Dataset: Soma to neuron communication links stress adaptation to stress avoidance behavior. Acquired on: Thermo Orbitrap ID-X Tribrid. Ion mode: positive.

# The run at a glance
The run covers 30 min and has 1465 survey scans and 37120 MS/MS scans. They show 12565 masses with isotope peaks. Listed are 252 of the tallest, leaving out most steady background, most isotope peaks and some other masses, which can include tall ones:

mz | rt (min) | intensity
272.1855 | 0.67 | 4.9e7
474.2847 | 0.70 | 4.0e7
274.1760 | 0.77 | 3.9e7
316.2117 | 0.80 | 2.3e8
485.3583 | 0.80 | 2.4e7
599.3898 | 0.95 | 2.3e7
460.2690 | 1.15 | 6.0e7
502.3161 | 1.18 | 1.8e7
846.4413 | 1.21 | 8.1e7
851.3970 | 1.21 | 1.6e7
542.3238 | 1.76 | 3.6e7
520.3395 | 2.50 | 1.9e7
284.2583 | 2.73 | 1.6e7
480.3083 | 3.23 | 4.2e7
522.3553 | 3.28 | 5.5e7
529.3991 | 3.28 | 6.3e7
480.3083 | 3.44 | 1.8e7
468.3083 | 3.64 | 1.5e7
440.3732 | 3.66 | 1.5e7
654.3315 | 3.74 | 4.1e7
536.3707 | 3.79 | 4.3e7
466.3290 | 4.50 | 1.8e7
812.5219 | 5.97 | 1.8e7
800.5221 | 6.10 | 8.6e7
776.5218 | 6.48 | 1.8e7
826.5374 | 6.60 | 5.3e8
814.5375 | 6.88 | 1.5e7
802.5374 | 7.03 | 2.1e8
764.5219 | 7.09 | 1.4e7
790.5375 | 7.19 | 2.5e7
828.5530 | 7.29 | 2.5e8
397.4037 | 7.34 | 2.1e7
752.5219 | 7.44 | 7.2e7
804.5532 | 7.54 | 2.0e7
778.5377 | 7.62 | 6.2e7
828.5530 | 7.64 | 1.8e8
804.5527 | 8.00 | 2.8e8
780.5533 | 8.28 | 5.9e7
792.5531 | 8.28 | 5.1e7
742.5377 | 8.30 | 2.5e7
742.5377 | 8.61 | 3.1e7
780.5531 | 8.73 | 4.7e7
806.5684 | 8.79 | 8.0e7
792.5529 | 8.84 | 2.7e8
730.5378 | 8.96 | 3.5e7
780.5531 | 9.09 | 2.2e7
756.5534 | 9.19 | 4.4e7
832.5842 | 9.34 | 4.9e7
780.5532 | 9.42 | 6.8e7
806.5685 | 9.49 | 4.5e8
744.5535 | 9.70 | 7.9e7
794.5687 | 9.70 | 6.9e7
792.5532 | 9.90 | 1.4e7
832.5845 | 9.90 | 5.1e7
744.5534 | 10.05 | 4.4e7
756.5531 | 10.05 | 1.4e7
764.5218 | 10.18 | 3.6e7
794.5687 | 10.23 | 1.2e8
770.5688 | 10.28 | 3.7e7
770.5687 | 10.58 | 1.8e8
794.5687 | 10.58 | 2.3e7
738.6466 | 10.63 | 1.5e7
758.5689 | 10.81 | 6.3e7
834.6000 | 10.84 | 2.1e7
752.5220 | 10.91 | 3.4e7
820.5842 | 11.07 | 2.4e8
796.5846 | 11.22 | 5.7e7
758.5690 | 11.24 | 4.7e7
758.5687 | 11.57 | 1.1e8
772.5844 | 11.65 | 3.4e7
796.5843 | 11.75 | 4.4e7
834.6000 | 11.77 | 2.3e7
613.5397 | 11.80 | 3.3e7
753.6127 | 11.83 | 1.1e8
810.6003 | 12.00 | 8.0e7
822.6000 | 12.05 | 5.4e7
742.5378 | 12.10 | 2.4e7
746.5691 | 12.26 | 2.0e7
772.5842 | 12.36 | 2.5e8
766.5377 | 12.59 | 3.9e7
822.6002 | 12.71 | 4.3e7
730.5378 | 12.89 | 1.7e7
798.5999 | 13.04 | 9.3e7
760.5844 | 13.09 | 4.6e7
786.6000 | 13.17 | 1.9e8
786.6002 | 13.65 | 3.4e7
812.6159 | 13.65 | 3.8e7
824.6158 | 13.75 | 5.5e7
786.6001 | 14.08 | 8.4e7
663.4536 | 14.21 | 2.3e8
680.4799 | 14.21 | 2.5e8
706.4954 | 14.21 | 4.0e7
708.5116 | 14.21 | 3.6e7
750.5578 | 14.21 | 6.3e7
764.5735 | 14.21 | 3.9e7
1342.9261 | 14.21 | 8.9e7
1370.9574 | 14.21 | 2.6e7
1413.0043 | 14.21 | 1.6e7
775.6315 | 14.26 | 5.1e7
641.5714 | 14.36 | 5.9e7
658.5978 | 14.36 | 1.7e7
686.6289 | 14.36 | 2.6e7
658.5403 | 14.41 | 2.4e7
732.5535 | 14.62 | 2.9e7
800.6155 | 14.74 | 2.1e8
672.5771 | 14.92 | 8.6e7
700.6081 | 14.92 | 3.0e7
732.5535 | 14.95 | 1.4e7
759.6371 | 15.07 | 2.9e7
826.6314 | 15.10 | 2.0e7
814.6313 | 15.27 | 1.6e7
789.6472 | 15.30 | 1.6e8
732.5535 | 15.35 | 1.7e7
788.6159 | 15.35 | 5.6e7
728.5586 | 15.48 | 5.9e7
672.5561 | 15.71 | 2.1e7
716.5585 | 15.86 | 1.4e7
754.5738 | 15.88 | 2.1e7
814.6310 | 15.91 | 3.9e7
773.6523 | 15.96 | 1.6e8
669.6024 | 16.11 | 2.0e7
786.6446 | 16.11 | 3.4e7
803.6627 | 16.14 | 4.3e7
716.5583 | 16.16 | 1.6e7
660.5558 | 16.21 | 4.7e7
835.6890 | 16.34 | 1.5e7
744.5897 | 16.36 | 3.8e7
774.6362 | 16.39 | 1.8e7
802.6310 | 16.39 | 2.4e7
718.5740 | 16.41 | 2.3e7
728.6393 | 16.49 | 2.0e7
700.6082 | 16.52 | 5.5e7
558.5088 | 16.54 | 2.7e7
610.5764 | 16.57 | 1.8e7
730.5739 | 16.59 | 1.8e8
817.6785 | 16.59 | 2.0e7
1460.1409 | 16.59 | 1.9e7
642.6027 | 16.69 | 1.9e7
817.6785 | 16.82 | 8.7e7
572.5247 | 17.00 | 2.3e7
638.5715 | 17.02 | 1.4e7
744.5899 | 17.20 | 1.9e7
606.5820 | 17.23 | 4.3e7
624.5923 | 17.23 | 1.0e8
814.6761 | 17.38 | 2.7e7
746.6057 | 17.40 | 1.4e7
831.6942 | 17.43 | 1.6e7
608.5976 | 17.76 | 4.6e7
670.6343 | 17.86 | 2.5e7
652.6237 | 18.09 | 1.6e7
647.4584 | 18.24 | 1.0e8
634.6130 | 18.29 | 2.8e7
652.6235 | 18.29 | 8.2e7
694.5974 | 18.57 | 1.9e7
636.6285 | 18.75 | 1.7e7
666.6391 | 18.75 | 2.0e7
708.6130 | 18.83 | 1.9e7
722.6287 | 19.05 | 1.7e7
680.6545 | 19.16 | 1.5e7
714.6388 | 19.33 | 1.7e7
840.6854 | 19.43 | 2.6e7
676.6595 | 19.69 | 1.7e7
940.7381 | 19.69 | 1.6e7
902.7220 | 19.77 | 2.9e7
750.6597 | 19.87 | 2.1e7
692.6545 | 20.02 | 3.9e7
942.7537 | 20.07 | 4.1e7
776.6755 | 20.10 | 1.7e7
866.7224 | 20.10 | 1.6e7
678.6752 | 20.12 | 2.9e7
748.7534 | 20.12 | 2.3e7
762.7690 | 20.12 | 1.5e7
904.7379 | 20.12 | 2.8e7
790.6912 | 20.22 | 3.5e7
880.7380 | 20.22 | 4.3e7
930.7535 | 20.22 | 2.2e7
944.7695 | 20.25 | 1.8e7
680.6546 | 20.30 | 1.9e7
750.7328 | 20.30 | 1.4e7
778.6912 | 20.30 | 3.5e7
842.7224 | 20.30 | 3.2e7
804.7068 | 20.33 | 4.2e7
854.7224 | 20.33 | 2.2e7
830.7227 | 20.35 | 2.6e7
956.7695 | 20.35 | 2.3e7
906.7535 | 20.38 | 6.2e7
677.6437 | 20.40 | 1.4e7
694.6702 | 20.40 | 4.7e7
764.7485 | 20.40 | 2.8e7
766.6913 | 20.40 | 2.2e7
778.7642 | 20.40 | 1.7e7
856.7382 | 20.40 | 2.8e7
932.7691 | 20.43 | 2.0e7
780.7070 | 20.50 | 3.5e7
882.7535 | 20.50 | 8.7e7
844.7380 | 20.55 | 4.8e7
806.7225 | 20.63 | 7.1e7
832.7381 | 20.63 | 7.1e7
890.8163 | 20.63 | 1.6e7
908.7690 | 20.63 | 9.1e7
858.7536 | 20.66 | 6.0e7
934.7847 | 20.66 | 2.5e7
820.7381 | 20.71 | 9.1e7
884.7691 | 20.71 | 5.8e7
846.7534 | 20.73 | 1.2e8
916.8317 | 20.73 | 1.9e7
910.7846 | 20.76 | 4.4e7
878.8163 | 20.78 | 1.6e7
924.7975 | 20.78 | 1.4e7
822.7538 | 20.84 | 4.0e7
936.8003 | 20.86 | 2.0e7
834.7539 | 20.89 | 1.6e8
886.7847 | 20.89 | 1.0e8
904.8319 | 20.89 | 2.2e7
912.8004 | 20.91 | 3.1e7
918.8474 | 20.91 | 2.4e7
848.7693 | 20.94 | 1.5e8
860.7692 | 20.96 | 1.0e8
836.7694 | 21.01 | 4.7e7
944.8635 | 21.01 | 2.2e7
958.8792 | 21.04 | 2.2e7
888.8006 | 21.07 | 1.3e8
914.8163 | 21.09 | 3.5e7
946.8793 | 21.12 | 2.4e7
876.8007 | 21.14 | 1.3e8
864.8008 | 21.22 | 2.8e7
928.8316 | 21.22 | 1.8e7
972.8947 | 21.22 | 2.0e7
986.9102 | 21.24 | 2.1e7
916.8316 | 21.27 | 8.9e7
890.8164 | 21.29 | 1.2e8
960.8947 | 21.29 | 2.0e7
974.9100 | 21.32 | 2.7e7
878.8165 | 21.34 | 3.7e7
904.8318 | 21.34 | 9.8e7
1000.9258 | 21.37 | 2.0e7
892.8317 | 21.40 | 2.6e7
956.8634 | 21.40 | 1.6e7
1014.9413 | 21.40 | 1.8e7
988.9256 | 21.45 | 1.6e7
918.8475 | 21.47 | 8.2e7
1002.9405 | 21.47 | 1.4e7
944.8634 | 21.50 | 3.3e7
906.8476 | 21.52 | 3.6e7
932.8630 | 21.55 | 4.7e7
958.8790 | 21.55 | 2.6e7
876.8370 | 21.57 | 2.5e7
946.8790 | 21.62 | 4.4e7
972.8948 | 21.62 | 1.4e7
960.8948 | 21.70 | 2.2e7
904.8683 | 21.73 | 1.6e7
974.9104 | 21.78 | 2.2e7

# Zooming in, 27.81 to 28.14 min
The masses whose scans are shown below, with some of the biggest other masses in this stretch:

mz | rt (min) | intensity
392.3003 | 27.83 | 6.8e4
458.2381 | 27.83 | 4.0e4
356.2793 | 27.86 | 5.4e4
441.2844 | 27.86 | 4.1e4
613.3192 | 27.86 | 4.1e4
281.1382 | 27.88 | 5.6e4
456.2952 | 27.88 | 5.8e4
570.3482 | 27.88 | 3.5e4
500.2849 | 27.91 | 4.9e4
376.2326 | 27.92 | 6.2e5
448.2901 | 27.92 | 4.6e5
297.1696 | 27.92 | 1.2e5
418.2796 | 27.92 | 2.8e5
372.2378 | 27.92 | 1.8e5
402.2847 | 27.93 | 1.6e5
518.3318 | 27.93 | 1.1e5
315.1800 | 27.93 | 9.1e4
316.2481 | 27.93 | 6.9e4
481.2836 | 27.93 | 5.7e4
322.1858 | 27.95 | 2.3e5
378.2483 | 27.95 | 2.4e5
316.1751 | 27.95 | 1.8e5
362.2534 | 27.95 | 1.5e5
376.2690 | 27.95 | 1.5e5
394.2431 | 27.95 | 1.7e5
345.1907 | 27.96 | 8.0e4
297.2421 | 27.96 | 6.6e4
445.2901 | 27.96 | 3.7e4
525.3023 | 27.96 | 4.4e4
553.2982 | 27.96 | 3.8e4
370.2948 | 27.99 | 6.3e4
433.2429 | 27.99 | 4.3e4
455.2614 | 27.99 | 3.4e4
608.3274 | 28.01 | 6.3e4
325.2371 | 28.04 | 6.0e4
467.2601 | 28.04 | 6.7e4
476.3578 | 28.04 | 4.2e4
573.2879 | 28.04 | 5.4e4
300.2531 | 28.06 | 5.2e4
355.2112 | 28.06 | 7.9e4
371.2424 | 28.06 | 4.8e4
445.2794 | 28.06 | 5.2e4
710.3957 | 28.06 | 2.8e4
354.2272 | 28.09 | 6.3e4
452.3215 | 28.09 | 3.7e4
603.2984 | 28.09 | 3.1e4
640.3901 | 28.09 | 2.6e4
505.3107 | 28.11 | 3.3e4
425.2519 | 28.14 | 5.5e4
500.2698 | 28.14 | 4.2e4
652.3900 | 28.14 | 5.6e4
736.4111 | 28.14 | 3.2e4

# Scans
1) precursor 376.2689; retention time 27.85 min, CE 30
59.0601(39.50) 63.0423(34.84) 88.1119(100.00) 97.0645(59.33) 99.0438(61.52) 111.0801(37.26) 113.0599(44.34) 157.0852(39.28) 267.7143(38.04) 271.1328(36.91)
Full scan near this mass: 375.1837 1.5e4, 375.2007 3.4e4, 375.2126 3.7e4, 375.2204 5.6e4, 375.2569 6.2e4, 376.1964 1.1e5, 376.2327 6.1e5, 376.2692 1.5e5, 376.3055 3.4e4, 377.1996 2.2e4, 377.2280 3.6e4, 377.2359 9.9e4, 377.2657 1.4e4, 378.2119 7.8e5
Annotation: Best ion formula, uncertain: C19H38NO6+. (p = 0.51) The spectrum may be mixed.
Annotated peaks:
- 88.1119 C5H14N+
- 97.0645 C6H9O+
- 99.0438 C5H7O2+
- 111.0801 C7H11O+
- 113.0599 C6H9O2+
- 157.0852 C8H13O3+

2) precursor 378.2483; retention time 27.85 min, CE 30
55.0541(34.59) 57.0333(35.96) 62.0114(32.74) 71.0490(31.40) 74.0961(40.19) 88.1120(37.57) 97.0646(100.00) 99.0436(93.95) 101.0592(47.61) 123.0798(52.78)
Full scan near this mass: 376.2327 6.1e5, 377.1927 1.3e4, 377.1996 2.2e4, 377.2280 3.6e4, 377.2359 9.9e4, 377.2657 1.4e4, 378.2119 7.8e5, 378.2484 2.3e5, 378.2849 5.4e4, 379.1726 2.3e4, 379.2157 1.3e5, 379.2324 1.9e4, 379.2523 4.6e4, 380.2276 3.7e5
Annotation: Composition C18H36NO7+; not identified further. (p = 0.98).
Annotated peaks:
- 55.0541 C4H7+
- 57.0333 C3H5O+
- 71.0490 C4H7O+
- 97.0646 C6H9O+
- 99.0436 C5H7O2+
- 101.0592 C5H9O2+
- 123.0798 C8H11O+

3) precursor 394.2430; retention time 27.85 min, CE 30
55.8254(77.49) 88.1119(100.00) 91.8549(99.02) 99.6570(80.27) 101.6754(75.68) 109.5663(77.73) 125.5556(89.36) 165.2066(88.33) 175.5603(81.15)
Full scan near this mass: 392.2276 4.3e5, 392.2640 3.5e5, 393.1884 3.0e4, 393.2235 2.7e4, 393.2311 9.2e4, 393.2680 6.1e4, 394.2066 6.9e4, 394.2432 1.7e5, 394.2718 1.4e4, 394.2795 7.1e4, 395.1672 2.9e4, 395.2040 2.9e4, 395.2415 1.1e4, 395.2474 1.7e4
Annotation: Best ion formula, uncertain: C18H36NO8+. Another ion of the same compound would help confirm this. Much of the strong signal is not assigned to this ion.

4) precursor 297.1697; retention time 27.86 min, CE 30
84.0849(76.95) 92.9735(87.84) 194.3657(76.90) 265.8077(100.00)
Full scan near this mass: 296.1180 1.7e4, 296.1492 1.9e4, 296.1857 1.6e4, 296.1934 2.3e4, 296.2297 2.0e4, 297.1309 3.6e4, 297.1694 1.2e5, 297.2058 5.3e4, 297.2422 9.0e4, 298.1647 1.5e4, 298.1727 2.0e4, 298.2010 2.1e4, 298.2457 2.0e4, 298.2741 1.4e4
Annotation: Best ion formula, uncertain: C16H25O5+. Another ion of the same compound would help confirm this. Much of the strong signal is not assigned to this ion. The spectrum may be mixed.

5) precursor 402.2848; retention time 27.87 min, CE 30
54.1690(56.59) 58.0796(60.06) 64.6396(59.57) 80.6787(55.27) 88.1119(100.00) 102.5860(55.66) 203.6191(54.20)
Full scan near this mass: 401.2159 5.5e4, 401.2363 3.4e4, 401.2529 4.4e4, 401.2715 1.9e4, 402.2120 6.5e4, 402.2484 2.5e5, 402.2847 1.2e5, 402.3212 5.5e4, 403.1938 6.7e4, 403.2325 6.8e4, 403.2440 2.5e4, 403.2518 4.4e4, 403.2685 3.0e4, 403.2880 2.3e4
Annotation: Composition C21H40NO6+; not identified further. This scan alone may not settle the call. Much of the strong signal is not assigned to this ion. The spectrum may be mixed.

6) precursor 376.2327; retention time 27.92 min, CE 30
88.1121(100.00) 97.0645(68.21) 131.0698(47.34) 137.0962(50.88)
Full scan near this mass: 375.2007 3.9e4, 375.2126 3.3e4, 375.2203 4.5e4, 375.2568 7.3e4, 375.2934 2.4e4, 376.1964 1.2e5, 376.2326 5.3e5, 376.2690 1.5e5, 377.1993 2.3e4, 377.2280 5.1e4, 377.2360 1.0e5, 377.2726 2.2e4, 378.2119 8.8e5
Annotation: Composition C18H34NO7+; not identified further. (p = 0.91).
Annotated peaks:
- 88.1121 C5H14N+
- 97.0645 C6H9O+
- 131.0698 C6H11O3+
- 137.0962 C9H13O+

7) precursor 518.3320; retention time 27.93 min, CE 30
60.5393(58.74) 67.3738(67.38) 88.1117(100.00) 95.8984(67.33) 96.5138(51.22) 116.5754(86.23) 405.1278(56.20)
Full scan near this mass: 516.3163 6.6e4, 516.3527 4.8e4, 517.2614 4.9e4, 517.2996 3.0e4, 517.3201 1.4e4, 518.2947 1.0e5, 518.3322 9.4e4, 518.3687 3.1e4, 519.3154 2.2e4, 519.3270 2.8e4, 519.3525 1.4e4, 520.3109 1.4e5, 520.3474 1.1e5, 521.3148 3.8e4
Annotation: Best ion formula, uncertain: C26H48NO9+. Much of the strong signal is not assigned to this ion. The spectrum may be mixed.

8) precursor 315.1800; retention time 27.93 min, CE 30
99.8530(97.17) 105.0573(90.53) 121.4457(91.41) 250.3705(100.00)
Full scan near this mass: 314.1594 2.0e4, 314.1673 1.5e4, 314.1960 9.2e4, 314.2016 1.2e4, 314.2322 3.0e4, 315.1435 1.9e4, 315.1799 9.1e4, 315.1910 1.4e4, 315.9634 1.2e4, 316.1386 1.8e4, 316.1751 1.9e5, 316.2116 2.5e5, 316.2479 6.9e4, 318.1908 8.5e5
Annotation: Best ion formula, uncertain: C16H27O6+. Another ion of the same compound would help confirm this. Much of the strong signal is not assigned to this ion.

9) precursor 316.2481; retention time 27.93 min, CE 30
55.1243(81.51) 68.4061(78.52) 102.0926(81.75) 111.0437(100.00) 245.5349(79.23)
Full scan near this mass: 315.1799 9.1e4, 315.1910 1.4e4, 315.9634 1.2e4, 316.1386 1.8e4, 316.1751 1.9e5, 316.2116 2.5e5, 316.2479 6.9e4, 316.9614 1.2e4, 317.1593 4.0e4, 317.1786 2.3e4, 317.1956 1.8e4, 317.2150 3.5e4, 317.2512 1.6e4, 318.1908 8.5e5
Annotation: Composition C17H34NO4+; not identified further. This scan alone may not settle the call. The spectrum may be mixed.

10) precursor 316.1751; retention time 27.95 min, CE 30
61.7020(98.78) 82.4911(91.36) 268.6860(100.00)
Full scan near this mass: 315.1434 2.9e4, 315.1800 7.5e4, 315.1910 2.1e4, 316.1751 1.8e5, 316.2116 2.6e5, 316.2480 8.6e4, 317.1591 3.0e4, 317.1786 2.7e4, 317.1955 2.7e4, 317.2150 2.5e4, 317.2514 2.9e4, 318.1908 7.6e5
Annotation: Best ion formula, uncertain: C15H26NO6+. This scan alone may not settle the call. Much of the strong signal is not assigned to this ion. The spectrum may be mixed.

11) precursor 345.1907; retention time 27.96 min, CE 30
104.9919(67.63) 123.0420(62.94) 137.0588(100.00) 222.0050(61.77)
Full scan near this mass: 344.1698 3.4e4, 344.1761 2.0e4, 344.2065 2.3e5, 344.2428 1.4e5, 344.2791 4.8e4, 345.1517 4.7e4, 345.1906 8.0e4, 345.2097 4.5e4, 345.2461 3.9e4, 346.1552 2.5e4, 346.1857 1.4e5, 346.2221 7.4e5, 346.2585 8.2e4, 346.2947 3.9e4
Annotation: Best ion formula, uncertain: C17H29O7+. Another ion of the same compound would help confirm this. Much of the strong signal is not assigned to this ion. The spectrum may be mixed.

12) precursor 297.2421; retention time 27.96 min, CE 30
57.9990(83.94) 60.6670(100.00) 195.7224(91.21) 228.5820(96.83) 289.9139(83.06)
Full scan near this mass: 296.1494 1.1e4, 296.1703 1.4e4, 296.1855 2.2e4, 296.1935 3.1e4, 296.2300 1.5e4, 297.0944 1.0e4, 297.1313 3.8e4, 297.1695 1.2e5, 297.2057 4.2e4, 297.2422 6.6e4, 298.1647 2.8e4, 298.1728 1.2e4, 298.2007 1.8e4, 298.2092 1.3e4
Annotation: Composition C18H33O3+; not identified further. This scan alone may not settle the call. Much of the strong signal is not assigned to this ion. The spectrum may be mixed.

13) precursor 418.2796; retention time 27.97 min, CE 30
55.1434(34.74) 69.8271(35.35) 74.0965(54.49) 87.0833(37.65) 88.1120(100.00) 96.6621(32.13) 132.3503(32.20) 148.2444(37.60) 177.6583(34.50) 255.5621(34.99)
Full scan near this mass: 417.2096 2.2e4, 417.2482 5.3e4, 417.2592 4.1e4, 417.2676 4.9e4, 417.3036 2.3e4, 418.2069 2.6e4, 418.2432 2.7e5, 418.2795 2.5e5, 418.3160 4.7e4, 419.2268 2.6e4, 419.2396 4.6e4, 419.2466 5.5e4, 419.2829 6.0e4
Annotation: Best ion formula, uncertain: C21H40NO7+. Much of the strong signal is not assigned to this ion. The spectrum may be mixed.

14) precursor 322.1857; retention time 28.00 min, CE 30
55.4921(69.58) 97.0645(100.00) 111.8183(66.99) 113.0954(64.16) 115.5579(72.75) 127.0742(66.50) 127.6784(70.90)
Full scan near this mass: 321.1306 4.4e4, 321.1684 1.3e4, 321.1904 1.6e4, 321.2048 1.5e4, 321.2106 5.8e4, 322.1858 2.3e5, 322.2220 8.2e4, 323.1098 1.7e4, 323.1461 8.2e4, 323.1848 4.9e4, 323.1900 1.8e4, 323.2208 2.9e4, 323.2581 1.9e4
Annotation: Best ion formula, uncertain: C14H28NO7+. Another ion of the same compound would help confirm this.

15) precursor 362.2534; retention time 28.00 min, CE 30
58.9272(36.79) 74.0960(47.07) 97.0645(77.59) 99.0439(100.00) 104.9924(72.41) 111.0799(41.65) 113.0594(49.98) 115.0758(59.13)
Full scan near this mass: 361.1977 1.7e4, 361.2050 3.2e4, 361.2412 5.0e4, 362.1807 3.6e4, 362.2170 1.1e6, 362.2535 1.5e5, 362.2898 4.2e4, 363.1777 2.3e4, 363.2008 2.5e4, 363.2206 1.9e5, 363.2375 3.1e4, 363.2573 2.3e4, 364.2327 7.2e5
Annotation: Best ion formula, uncertain: C18H36NO6+. (p = 0.81) The spectrum may be mixed.
Annotated peaks:
- 74.0960 C4H12N+
- 97.0645 C6H9O+
- 99.0439 C5H7O2+
- 111.0799 C7H11O+
- 113.0594 C6H9O2+
- 115.0758 C6H11O2+

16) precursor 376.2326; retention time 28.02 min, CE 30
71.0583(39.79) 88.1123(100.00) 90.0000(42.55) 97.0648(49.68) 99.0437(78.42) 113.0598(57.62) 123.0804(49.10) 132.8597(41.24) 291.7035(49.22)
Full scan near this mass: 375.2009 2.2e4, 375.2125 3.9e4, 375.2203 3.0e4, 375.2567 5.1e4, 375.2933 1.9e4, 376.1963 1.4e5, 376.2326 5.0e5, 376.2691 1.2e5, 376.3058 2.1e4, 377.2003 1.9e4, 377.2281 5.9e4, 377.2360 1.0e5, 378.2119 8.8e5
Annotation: Best ion formula, uncertain: C18H34NO7+. (p = 0.67).
Annotated peaks:
- 88.1123 C5H14N+
- 97.0648 C6H9O+
- 99.0437 C5H7O2+
- 113.0598 C6H9O2+
- 123.0804 C8H11O+

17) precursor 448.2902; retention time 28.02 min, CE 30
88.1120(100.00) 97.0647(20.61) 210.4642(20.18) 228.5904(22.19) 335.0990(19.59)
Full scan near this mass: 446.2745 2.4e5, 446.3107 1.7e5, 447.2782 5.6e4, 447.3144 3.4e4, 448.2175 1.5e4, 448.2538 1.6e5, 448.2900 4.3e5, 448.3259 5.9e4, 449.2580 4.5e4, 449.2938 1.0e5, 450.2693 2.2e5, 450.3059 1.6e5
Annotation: Composition C22H42NO8+; not identified further. This scan alone may not settle the call. (p = 0.91).
Annotated peaks:
- 97.0647 C6H9O+

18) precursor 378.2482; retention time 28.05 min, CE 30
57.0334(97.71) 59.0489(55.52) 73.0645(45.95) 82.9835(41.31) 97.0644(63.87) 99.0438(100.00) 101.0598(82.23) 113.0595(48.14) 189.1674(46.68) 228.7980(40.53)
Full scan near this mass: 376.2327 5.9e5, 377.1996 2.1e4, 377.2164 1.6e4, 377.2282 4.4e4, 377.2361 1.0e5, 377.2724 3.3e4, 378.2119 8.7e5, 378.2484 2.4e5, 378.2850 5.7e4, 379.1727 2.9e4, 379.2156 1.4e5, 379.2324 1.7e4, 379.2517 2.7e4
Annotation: Ion C18H36NO7+, likely [M+NH4]+ of C18H32O7; structure open. (p = 0.70) The spectrum may be mixed.
Annotated peaks:
- 57.0334 C3H5O+
- 59.0489 C3H7O+
- 73.0645 C4H9O+
- 97.0644 C6H9O+
- 99.0438 C5H7O2+
- 101.0598 C5H9O2+
- 113.0595 C6H9O2+

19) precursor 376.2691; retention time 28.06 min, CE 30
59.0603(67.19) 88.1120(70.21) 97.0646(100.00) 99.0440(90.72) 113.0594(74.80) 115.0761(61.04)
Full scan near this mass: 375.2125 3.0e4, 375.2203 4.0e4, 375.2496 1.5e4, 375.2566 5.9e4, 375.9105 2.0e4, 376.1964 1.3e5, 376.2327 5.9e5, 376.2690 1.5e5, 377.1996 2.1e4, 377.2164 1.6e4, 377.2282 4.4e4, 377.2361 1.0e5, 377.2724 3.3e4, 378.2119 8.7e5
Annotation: Best ion formula, uncertain: C19H38NO6+. This scan alone may not settle the call. (p = 0.75) The spectrum may be mixed.
Annotated peaks:
- 88.1120 C5H14N+
- 97.0646 C6H9O+
- 99.0440 C5H7O2+
- 113.0594 C6H9O2+
- 115.0761 C6H11O2+

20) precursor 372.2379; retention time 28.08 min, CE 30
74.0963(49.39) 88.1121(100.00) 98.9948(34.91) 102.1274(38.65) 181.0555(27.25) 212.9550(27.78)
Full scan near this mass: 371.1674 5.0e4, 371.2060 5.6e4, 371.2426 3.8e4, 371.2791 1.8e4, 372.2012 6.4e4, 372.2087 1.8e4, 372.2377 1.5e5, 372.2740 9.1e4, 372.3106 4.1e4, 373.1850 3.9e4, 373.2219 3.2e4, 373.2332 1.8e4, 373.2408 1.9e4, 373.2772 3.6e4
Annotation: Best ion formula, uncertain: C19H34NO6+. This scan alone may not settle the call. (p = 0.88) The spectrum may be mixed.
Annotated peaks:
- 74.0963 C4H12N+
- 88.1121 C5H14N+
- 98.9948 C3HNO3+•
- 102.1274 C6H16N+

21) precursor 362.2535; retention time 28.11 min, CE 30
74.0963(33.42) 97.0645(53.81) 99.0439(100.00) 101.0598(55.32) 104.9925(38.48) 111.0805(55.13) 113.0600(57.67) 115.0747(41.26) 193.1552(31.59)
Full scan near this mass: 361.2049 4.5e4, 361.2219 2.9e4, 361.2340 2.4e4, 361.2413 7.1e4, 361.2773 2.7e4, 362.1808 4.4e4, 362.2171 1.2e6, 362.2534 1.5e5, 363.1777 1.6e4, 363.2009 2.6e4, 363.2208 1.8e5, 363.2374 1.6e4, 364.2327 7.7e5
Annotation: Composition C18H36NO6+; not identified further. (p = 0.92).
Annotated peaks:
- 74.0963 C4H12N+
- 97.0645 C6H9O+
- 99.0439 C5H7O2+
- 101.0598 C5H9O2+
- 111.0805 C7H11O+
- 113.0600 C6H9O2+
- 115.0747 C6H11O2+

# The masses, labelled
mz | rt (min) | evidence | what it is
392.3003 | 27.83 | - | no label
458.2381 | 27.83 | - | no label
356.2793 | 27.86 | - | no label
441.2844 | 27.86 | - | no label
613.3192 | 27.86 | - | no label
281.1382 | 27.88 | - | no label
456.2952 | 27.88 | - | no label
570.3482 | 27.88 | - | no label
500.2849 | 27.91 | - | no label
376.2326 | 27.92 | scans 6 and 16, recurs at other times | C18H34NO7+ (perhaps background, or a peak's tail)
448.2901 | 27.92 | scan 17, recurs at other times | probably C22H42NO8+ (perhaps background, or a peak's tail)
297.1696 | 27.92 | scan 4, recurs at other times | tentatively C16H25O5+ (the spectrum may be mixed) (perhaps background, or a peak's tail)
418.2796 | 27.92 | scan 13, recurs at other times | tentatively C21H40NO7+ (the spectrum may be mixed) (perhaps background, or a peak's tail)
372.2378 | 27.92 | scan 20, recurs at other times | tentatively C19H34NO6+ (the spectrum may be mixed) (perhaps background, or a peak's tail)
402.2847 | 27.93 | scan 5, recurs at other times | probably C21H40NO6+ (the spectrum may be mixed) (perhaps background, or a peak's tail)
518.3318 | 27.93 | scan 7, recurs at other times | tentatively C26H48NO9+ (the spectrum may be mixed) (perhaps background, or a peak's tail)
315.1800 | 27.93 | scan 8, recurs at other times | tentatively C16H27O6+ (the spectrum may be mixed) (perhaps background, or a peak's tail)
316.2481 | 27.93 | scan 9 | probably C17H34NO4+ (the spectrum may be mixed)
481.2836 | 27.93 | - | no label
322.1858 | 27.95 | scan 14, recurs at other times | tentatively C14H28NO7+ (perhaps background, or a peak's tail)
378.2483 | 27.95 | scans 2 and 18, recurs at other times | probably C18H32O7 [M+NH4]+ (the spectrum may be mixed) (perhaps background, or a peak's tail)
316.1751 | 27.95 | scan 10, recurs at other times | tentatively C15H26NO6+ (the spectrum may be mixed) (perhaps background, or a peak's tail)
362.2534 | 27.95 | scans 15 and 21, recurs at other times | tentatively C18H36NO6+ (the spectrum may be mixed) (perhaps background, or a peak's tail)
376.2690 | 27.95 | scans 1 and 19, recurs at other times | tentatively C19H38NO6+ (the spectrum may be mixed) (perhaps background, or a peak's tail)
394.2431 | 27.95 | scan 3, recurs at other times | tentatively C18H36NO8+ (the spectrum may be mixed) (perhaps background, or a peak's tail)
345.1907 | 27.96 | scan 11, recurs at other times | tentatively C17H29O7+ (the spectrum may be mixed) (perhaps background, or a peak's tail)
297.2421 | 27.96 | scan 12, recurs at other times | probably C18H33O3+ (the spectrum may be mixed) (perhaps background, or a peak's tail)
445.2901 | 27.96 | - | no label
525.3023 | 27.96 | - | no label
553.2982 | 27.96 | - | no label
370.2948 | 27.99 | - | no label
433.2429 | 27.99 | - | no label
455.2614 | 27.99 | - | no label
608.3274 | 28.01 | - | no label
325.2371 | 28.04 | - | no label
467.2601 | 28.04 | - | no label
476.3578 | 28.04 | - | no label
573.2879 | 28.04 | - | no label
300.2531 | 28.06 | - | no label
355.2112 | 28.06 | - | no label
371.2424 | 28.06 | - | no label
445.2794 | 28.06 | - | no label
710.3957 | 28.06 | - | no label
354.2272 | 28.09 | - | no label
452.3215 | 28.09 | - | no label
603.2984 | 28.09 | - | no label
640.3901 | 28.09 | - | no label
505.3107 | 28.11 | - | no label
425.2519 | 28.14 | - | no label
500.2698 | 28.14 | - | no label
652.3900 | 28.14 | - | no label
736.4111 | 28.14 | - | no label